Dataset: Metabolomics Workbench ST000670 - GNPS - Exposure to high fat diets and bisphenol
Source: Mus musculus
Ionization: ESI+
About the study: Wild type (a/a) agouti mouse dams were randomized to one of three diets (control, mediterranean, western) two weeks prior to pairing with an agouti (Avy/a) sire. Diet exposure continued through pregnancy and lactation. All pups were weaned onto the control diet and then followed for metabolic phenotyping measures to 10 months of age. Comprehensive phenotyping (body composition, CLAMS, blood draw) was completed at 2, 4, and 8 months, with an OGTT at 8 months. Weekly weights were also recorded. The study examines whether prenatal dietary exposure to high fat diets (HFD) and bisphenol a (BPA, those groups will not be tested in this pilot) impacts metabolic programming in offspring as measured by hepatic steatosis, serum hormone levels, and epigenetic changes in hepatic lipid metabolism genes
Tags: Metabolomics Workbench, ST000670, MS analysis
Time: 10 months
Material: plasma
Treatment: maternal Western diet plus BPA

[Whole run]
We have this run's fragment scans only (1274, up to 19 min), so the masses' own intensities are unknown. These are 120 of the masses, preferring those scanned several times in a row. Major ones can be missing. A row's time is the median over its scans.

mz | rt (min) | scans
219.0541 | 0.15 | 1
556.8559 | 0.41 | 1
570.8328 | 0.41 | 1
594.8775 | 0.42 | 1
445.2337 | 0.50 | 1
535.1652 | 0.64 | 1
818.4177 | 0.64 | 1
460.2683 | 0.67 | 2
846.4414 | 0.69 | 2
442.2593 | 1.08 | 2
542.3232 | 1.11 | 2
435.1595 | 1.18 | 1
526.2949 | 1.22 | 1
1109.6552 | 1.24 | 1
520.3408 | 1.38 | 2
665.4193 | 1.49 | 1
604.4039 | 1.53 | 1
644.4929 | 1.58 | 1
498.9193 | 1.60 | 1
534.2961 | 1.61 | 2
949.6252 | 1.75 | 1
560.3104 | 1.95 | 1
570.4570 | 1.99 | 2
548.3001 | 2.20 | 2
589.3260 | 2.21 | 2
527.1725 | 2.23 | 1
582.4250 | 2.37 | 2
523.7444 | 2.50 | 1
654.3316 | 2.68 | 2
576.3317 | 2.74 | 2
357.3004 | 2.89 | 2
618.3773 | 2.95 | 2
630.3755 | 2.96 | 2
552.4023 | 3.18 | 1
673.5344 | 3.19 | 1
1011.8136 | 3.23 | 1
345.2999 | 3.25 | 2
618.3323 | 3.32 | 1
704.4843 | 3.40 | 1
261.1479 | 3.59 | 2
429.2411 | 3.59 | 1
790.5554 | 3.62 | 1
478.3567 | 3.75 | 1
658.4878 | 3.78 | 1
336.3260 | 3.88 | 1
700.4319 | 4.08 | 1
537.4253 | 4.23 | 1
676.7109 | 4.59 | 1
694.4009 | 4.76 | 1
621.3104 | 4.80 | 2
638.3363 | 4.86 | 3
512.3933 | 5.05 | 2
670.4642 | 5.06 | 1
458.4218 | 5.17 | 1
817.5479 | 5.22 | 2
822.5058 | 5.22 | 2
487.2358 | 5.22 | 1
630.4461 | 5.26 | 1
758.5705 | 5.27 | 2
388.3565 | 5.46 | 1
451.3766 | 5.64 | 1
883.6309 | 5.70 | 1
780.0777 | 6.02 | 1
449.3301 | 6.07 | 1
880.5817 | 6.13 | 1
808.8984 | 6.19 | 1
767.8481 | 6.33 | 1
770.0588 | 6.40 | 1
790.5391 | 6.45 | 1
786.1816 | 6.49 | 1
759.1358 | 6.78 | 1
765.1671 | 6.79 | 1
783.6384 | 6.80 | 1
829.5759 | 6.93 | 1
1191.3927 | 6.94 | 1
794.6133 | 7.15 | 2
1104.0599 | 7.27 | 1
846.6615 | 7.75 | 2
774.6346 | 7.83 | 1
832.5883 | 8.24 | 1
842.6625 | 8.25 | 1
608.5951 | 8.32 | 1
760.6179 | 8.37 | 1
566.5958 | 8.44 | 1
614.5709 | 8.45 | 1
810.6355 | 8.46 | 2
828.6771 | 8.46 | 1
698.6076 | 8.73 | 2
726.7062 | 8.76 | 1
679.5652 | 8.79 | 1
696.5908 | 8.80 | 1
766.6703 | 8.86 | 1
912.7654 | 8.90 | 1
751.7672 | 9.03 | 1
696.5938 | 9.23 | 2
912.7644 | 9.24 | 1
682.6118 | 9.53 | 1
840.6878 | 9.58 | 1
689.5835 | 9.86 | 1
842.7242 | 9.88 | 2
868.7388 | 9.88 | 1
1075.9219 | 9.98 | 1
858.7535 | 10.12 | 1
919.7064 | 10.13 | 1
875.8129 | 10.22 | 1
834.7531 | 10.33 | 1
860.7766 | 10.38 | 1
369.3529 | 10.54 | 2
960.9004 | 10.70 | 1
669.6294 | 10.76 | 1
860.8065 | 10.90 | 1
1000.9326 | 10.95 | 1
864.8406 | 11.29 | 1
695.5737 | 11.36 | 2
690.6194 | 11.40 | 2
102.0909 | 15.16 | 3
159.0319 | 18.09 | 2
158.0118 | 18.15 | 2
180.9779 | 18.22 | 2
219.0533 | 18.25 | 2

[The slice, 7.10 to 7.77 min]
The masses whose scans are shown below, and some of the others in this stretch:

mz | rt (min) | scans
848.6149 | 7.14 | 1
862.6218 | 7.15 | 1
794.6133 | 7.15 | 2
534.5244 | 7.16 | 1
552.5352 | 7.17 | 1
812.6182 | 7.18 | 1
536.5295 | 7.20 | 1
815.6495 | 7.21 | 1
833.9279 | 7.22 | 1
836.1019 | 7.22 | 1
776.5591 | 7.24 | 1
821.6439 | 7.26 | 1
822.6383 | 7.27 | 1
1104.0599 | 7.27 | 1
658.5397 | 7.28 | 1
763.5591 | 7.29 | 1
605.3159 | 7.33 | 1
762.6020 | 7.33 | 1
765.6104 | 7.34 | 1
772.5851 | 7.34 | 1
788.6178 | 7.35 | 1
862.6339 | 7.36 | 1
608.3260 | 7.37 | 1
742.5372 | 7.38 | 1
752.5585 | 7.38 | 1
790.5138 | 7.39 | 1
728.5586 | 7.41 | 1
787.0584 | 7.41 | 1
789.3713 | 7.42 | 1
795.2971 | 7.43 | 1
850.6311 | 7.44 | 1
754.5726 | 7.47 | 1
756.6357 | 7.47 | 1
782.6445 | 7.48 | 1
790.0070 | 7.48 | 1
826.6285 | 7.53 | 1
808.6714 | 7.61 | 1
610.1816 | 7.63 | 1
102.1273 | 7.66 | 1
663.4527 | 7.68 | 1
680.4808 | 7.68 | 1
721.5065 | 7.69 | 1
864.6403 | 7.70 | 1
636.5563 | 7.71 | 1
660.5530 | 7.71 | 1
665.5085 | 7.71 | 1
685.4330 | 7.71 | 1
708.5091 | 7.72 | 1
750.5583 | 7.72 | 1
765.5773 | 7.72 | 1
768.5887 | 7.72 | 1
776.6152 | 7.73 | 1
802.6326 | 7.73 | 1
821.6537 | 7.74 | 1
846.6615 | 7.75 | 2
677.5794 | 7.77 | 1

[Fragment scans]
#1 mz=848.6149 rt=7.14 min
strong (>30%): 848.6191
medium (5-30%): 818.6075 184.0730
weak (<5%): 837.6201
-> Best ion formula, uncertain: C49H87NO8P+.
Peaks:
848.6191: C49H87NO8P+ precursor
818.6075: C48H85NO7P+ (loss of CH2O)
184.0730: C5H15NO4P+

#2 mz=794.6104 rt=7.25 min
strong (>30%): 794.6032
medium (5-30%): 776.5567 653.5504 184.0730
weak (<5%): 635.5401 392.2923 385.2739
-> Level 3: PC O-38:5 | C46H84NO7P | [M+H]+.
Peaks:
794.6032: C46H85NO7P+ precursor
184.0730: C5H15NO4P+

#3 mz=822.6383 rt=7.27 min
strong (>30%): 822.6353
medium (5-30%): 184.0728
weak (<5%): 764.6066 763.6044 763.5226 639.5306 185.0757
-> ether phosphatidylcholine; PC O-40:5; C48H88NO7P; [M+H]+.
Peaks:
822.6353: C48H89NO7P+ precursor
763.6044: C46H84O6P+ (loss of C2H5NO)
184.0728: C5H15NO4P+

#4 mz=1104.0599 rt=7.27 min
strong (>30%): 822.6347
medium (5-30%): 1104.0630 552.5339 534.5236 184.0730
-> Best ion formula, uncertain: C70H139N2O6+. A better scan would help confirm this. Much of the strong signal is not assigned to this ion.

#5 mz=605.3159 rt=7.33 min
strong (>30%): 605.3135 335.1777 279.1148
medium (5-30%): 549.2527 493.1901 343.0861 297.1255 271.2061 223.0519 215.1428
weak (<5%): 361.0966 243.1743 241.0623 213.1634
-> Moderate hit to Bis (2,4-di-tert-butylphenyl) pentaerythritol diphosphite, CC(C)(C)c1ccc(OP2OCC3(CO2)COP(Oc2ccc(C(C)(C)C)cc2C(C)(C)C)OC3)c(C(C)(C)C)c1; C33H50O6P2 as [M+H]+. The formula is firmer than the structure.
Peaks:
605.3135: C33H51O6P2+ precursor
271.2061: C19H27O+
243.1743: C17H23O+
223.0519: C11H12O3P+
215.1428: C15H19O+
213.1634: C16H21+

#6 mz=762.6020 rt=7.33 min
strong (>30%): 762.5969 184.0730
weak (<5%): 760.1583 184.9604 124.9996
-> phosphatidylcholine; PC 34:0; C42H84NO8P; [M+H]+.
Peaks:
762.5969: C42H85NO8P+ precursor
184.0730: C5H15NO4P+
124.9996: C2H6O4P+

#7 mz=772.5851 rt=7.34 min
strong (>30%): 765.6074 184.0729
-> Best ion formula, uncertain: C43H83NO8P+.
Peaks:
184.0729: C5H15NO4P+

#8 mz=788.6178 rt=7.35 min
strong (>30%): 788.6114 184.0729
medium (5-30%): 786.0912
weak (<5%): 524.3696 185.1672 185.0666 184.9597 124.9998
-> PC 36:1, C44H86NO8P, [M+H]+; phosphatidylcholine by its class-specific fragments.
Peaks:
788.6114: C44H87NO8P+ precursor
524.3696: C26H55NO7P+
184.0729: C5H15NO4P+
124.9998: C2H6O4P+

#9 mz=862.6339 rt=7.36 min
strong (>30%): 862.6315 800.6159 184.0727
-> Best ion formula, uncertain: C50H89NO8P+.

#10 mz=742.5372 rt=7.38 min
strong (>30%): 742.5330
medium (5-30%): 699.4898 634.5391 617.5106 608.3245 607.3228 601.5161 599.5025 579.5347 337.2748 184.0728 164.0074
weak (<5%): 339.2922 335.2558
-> Best ion formula, uncertain: C39H78NNaO8P+. Class: Glycerophospholipids. A better scan would help confirm this.
Peaks:
742.5330: C39H78NNaO8P+ precursor
699.4898: C37H73NaO8P+ (loss of C2H5N)
617.5106: C37H70NaO5+ (loss of C2H8NO3P)
601.5161: C37H70NaO4+ (loss of C2H8NO4P)
337.2748: C21H37O3+
164.0074: C2H8NNaO4P+

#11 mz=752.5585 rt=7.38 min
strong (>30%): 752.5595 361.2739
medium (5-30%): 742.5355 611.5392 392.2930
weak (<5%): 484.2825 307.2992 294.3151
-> [M+H]+ of PE O-38:5, C43H78NO7P.
Peaks:
752.5595: C43H79NO7P+ precursor
611.5392: C41H71O3+ (loss of C2H8NO4P)
484.2825: C25H43NO6P+
361.2739: C23H37O3+
307.2992: C21H39O+
294.3151: C20H40N+

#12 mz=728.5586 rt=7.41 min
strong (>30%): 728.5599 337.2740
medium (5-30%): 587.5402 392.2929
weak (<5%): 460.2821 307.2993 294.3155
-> A weak lead: PE O-36:3, C41H78NO7P, [M+H]+.
Peaks:
728.5599: C41H79NO7P+ precursor
587.5402: C39H71O3+ (loss of C2H8NO4P)
460.2821: C23H43NO6P+
337.2740: C21H37O3+
307.2993: C21H39O+
294.3155: C20H40N+

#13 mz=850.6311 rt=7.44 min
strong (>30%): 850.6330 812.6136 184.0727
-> Best ion formula, uncertain: C49H89NO8P+.
Peaks:
850.6330: C49H89NO8P+ precursor
812.6136: C46H87NO8P+ (loss of C3H2)
184.0727: C5H15NO4P+

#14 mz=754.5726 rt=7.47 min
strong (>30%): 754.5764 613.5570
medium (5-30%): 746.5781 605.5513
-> Composition C43H81NO7P+; not identified further. Class: Glycerophospholipids.
Peaks:
754.5764: C43H81NO7P+ precursor
613.5570: C41H73O3+ (loss of C2H8NO4P)
605.5513: C39H73O4+ (loss of C4H8NO3P)

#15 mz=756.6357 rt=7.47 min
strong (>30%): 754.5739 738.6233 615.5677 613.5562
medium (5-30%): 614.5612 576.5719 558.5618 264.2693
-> [M+H]+ of HexCer 38:1;O2, C44H85NO8.
Peaks:
738.6233: C44H84NO7+ (loss of H2O)
615.5677: C41H75O3+
613.5562: C41H73O3+
576.5719: C38H74NO2+ (loss of C6H12O6)
558.5618: C38H72NO+ (loss of C6H14O7)
264.2693: C18H34N+

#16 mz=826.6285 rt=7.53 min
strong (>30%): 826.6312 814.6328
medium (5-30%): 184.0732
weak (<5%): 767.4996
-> Best ion formula, uncertain: C47H89NO8P+. A better scan would help confirm this.
Peaks:
826.6312: C47H89NO8P+ precursor
184.0732: C5H15NO4P+

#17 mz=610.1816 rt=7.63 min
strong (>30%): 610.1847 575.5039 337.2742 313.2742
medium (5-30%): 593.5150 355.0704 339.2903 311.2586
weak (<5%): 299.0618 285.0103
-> Likely siloxane background ion. A better scan would help confirm this.

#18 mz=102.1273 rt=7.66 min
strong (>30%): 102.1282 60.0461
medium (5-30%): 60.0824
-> Best ion formula, uncertain: C6H16N+.

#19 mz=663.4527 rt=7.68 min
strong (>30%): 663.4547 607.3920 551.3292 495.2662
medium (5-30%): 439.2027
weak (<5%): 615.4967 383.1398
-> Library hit: Tris(2,4-di-tert-butylphenyl)phosphate; C42H63O4P; [M+H]+; c1(C(C)(C)C)ccc(OP(=O)(Oc2ccc(C(C)(C)C)cc2C(C)(C)C)Oc2ccc(C(C)(C)C)cc2C(C)(C)C)c(C(C)(C)C)c1. (Organic acids and derivatives / Organic phosphoric acids and derivatives).
Peaks:
663.4547: C42H64O4P+ precursor
607.3920: C38H56O4P+ (loss of C4H8)
551.3292: C34H48O4P+ (loss of C8H16)
495.2662: C30H40O4P+ (loss of C12H24)
439.2027: C26H32O4P+
383.1398: C22H24O4P+

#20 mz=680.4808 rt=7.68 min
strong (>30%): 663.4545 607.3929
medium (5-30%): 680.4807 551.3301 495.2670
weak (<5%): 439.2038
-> Comes out with scan 19, and the two masses fit one molecule, C42H63O4P, as [M+H]+ there and [M+NH4]+ here. [M+NH4]+ of C42H63O4P, probably Tris(2,4-di-tert-butylphenyl)phosphate, CC(C)(C)c1ccc(OP(=O)(Oc2ccc(C(C)(C)C)cc2C(C)(C)C)Oc2ccc(C(C)(C)C)cc2C(C)(C)C)c(C(C)(C)C)c1. Class: Organic phosphoric acids and derivatives.
Peaks:
680.4807: C42H67NO4P+ precursor
663.4545: C42H64O4P+ (loss of NH3)
607.3929: C38H56O4P+ (loss of C4H11N)
551.3301: C34H48O4P+ (loss of C8H19N)
495.2670: C30H40O4P+ (loss of C12H27N)
439.2038: C26H32O4P+
Ranked candidates for C42H63O4P [M+NH4]+:
Tris(2,4-di-tert-butylphenyl)phosphate, CC(C)(C)c1ccc(OP(=O)(Oc2ccc(C(C)(C)C)cc2C(C)(C)C)Oc2ccc(C(C)(C)C)cc2C(C)(C)C)c(C(C)(C)C)c1: 73%
tris(3,5-ditert-butylphenyl) phosphate, CC(C)(C)c1cc(OP(=O)(Oc2cc(C(C)(C)C)cc(C(C)(C)C)c2)Oc2cc(C(C)(C)C)cc(C(C)(C)C)c2)cc(C(C)(C)C)c1: 4%
other: 23%

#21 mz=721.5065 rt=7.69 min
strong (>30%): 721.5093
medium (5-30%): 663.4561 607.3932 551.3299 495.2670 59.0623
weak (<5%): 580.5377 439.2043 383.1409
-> Best ion formula, uncertain: C44H70N2O4P+. Another ion of the same compound would help confirm this.
Peaks:
721.5093: C44H70N2O4P+ precursor
663.4561: C42H64O4P+ (loss of C2H6N2)
607.3932: C38H56O4P+ (loss of C6H14N2)
551.3299: C34H48O4P+ (loss of C10H22N2)
495.2670: C30H40O4P+
439.2043: C26H32O4P+

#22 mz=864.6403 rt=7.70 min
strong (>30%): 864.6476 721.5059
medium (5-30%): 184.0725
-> A weak lead: PC 42:5, C50H90NO8P, [M+H]+. A better scan would help confirm this.
Peaks:
864.6476: C50H91NO8P+ precursor
184.0725: C5H15NO4P+

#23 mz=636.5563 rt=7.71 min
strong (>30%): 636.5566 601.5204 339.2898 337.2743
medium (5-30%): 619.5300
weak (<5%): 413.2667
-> Lipid: DG 18:1_18:2 (C39H70O5, [M+NH4]+).
Peaks:
636.5566: C39H74NO5+ precursor
619.5300: C39H71O5+ (loss of NH3)
601.5204: C39H69O4+ (loss of H2O + NH3)
339.2898: C21H39O3+
337.2743: C21H37O3+

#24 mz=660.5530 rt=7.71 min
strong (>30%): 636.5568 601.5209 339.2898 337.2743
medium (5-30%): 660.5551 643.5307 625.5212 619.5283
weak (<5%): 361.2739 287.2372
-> Composition C41H74NO5+; not identified further. Class: Glycerolipids.
Peaks:
660.5551: C41H74NO5+ precursor
643.5307: C41H71O5+ (loss of NH3)
625.5212: C41H69O4+ (loss of H2O + NH3)
619.5283: C39H71O5+ (loss of C2H3N)
601.5209: C39H69O4+ (loss of C2H5NO)
361.2739: C23H37O3+
339.2898: C21H39O3+
337.2743: C21H37O3+
287.2372: C20H31O+

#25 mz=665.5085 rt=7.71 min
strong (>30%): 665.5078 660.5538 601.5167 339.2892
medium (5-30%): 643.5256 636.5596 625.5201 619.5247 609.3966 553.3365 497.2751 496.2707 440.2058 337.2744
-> Composition C41H70NaO5+; not identified further. Another ion of the same compound would help confirm this.

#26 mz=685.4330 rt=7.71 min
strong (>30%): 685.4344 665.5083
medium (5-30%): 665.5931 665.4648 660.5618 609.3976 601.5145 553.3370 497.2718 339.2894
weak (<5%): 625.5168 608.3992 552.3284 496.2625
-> Appears at about the same time as scan 19, and the two masses fit one molecule, C42H63O4P, as [M+H]+ there and [M+Na]+ here. The ion is then C42H63NaO4P+.

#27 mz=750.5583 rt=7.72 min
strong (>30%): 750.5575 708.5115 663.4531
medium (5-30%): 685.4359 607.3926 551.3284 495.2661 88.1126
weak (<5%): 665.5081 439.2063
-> Precursor loses C3H6 to 708.5115. Fragments with one fitting formula: 88.1126 C5H14N+.

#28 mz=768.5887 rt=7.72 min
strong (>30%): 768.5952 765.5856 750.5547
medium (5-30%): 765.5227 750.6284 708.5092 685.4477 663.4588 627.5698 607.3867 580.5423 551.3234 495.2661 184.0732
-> Best ion formula, uncertain: C44H83NO7P+. A better scan would help confirm this.
Peaks:
768.5952: C44H83NO7P+ precursor
627.5698: C42H75O3+ (loss of C2H8NO4P)
580.5423: C40H70NO+
184.0732: C5H15NO4P+

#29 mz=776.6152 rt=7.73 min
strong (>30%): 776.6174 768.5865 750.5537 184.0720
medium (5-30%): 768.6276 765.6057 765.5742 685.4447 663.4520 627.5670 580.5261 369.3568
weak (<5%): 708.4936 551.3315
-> PC 35:0, C43H86NO8P, [M+H]+; phosphatidylcholine by its class-specific fragments. Only the total of carbons and double bonds is known.
Peaks:
776.6174: C43H87NO8P+ precursor
184.0720: C5H15NO4P+

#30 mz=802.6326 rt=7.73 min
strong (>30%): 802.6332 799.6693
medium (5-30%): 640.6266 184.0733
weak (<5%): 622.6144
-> Level 3: PC 37:1 | C45H88NO8P | [M+H]+.
Peaks:
802.6332: C45H89NO8P+ precursor
640.6266: C40H82NO4+ (loss of C5H7O4P)
622.6144: C40H80NO3+ (loss of C5H9O5P)
184.0733: C5H15NO4P+

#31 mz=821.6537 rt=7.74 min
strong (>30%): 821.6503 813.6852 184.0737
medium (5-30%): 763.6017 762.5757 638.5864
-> Best ion formula, uncertain: C46H91N2NaO6P+.

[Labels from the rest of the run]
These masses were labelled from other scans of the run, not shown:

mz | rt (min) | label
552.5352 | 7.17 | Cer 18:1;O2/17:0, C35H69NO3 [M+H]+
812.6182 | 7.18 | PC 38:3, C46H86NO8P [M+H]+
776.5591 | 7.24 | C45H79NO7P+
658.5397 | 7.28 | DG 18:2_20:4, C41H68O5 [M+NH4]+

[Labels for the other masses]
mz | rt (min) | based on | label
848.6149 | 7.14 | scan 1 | tentatively C49H87NO8P+
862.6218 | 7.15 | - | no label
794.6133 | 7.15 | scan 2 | PC O-38:5, C46H84NO7P [M+H]+
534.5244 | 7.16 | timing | probably [M+H-H2O]+ of the molecule that gives 552.5352 (Cer 18:1;O2/17:0)
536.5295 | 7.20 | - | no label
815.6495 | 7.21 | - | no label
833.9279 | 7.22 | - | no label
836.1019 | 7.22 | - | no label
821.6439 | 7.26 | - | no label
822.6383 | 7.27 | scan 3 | PC O-40:5, C48H88NO7P [M+H]+
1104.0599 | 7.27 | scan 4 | tentatively C70H139N2O6+ (the spectrum may be mixed)
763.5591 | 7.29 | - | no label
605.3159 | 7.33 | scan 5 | tentatively Bis (2,4-di-tert-butylphenyl) pentaerythritol diphosphite or an isomer, C33H50O6P2 [M+H]+, usually a lab contaminant
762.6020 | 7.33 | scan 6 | PC 34:0, C42H84NO8P [M+H]+
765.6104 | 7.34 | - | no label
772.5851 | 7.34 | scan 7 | tentatively C43H83NO8P+
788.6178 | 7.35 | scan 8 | PC 36:1, C44H86NO8P [M+H]+
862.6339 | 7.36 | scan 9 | tentatively C50H89NO8P+
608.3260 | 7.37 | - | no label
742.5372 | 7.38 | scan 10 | tentatively C39H78NNaO8P+
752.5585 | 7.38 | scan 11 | PE O-38:5, C43H78NO7P [M+H]+
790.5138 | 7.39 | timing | probably [M+K]+ of the molecule that gives 752.5585 (PE O-38:5)
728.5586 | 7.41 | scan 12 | tentatively PE O-36:3, C41H78NO7P [M+H]+
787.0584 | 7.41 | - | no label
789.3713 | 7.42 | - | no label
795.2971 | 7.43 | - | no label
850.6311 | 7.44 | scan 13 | tentatively C49H89NO8P+
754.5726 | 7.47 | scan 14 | C43H81NO7P+
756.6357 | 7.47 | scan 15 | HexCer 38:1;O2, C44H85NO8 [M+H]+
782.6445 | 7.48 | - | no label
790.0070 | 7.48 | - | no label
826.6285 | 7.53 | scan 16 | tentatively C47H89NO8P+
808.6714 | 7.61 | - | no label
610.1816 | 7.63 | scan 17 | probably a siloxane background ion
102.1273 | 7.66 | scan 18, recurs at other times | tentatively C6H16N+ (perhaps background, or a peak's tail)
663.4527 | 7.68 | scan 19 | putatively Tris(2,4-di-tert-butylphenyl)phosphate, C42H63O4P [M+H]+, usually a lab contaminant
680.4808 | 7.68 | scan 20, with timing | probably [M+NH4]+ of the molecule that gives 663.4527 (putatively Tris(2,4-di-tert-butylphenyl)phosphate), usually a lab contaminant
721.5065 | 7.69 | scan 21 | tentatively C44H70N2O4P+
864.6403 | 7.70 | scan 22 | tentatively PC 42:5, C50H90NO8P [M+H]+
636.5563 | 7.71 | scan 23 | DG 18:1_18:2, C39H70O5 [M+NH4]+
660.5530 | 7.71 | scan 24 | C41H74NO5+
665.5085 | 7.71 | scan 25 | probably C41H70NaO5+
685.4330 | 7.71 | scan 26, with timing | probably [M+Na]+ of the molecule that gives 663.4527 (putatively Tris(2,4-di-tert-butylphenyl)phosphate), usually a lab contaminant
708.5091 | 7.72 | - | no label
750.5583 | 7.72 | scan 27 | no label
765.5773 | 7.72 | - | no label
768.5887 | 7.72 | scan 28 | tentatively C44H83NO7P+
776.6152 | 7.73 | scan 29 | PC 35:0, C43H86NO8P [M+H]+
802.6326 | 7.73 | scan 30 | PC 37:1, C45H88NO8P [M+H]+
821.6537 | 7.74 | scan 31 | tentatively C46H91N2NaO6P+
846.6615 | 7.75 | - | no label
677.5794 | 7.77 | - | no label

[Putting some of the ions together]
- At 7.17 min, 2 masses probably come from one molecule, Cer 18:1;O2/17:0 (C35H69NO3): 552.5352 [M+H]+ and 534.5244 [M+H-H2O]+.
- At 7.38 min, 2 masses probably come from one molecule, PE O-38:5 (C43H78NO7P): 752.5585 [M+H]+ and 790.5138 [M+K]+.
- At 7.68 min, 3 masses probably come from one molecule, putatively Tris(2,4-di-tert-butylphenyl)phosphate (C42H63O4P), usually a lab contaminant: 663.4527 [M+H]+, 685.4330 [M+Na]+ and 680.4808 [M+NH4]+.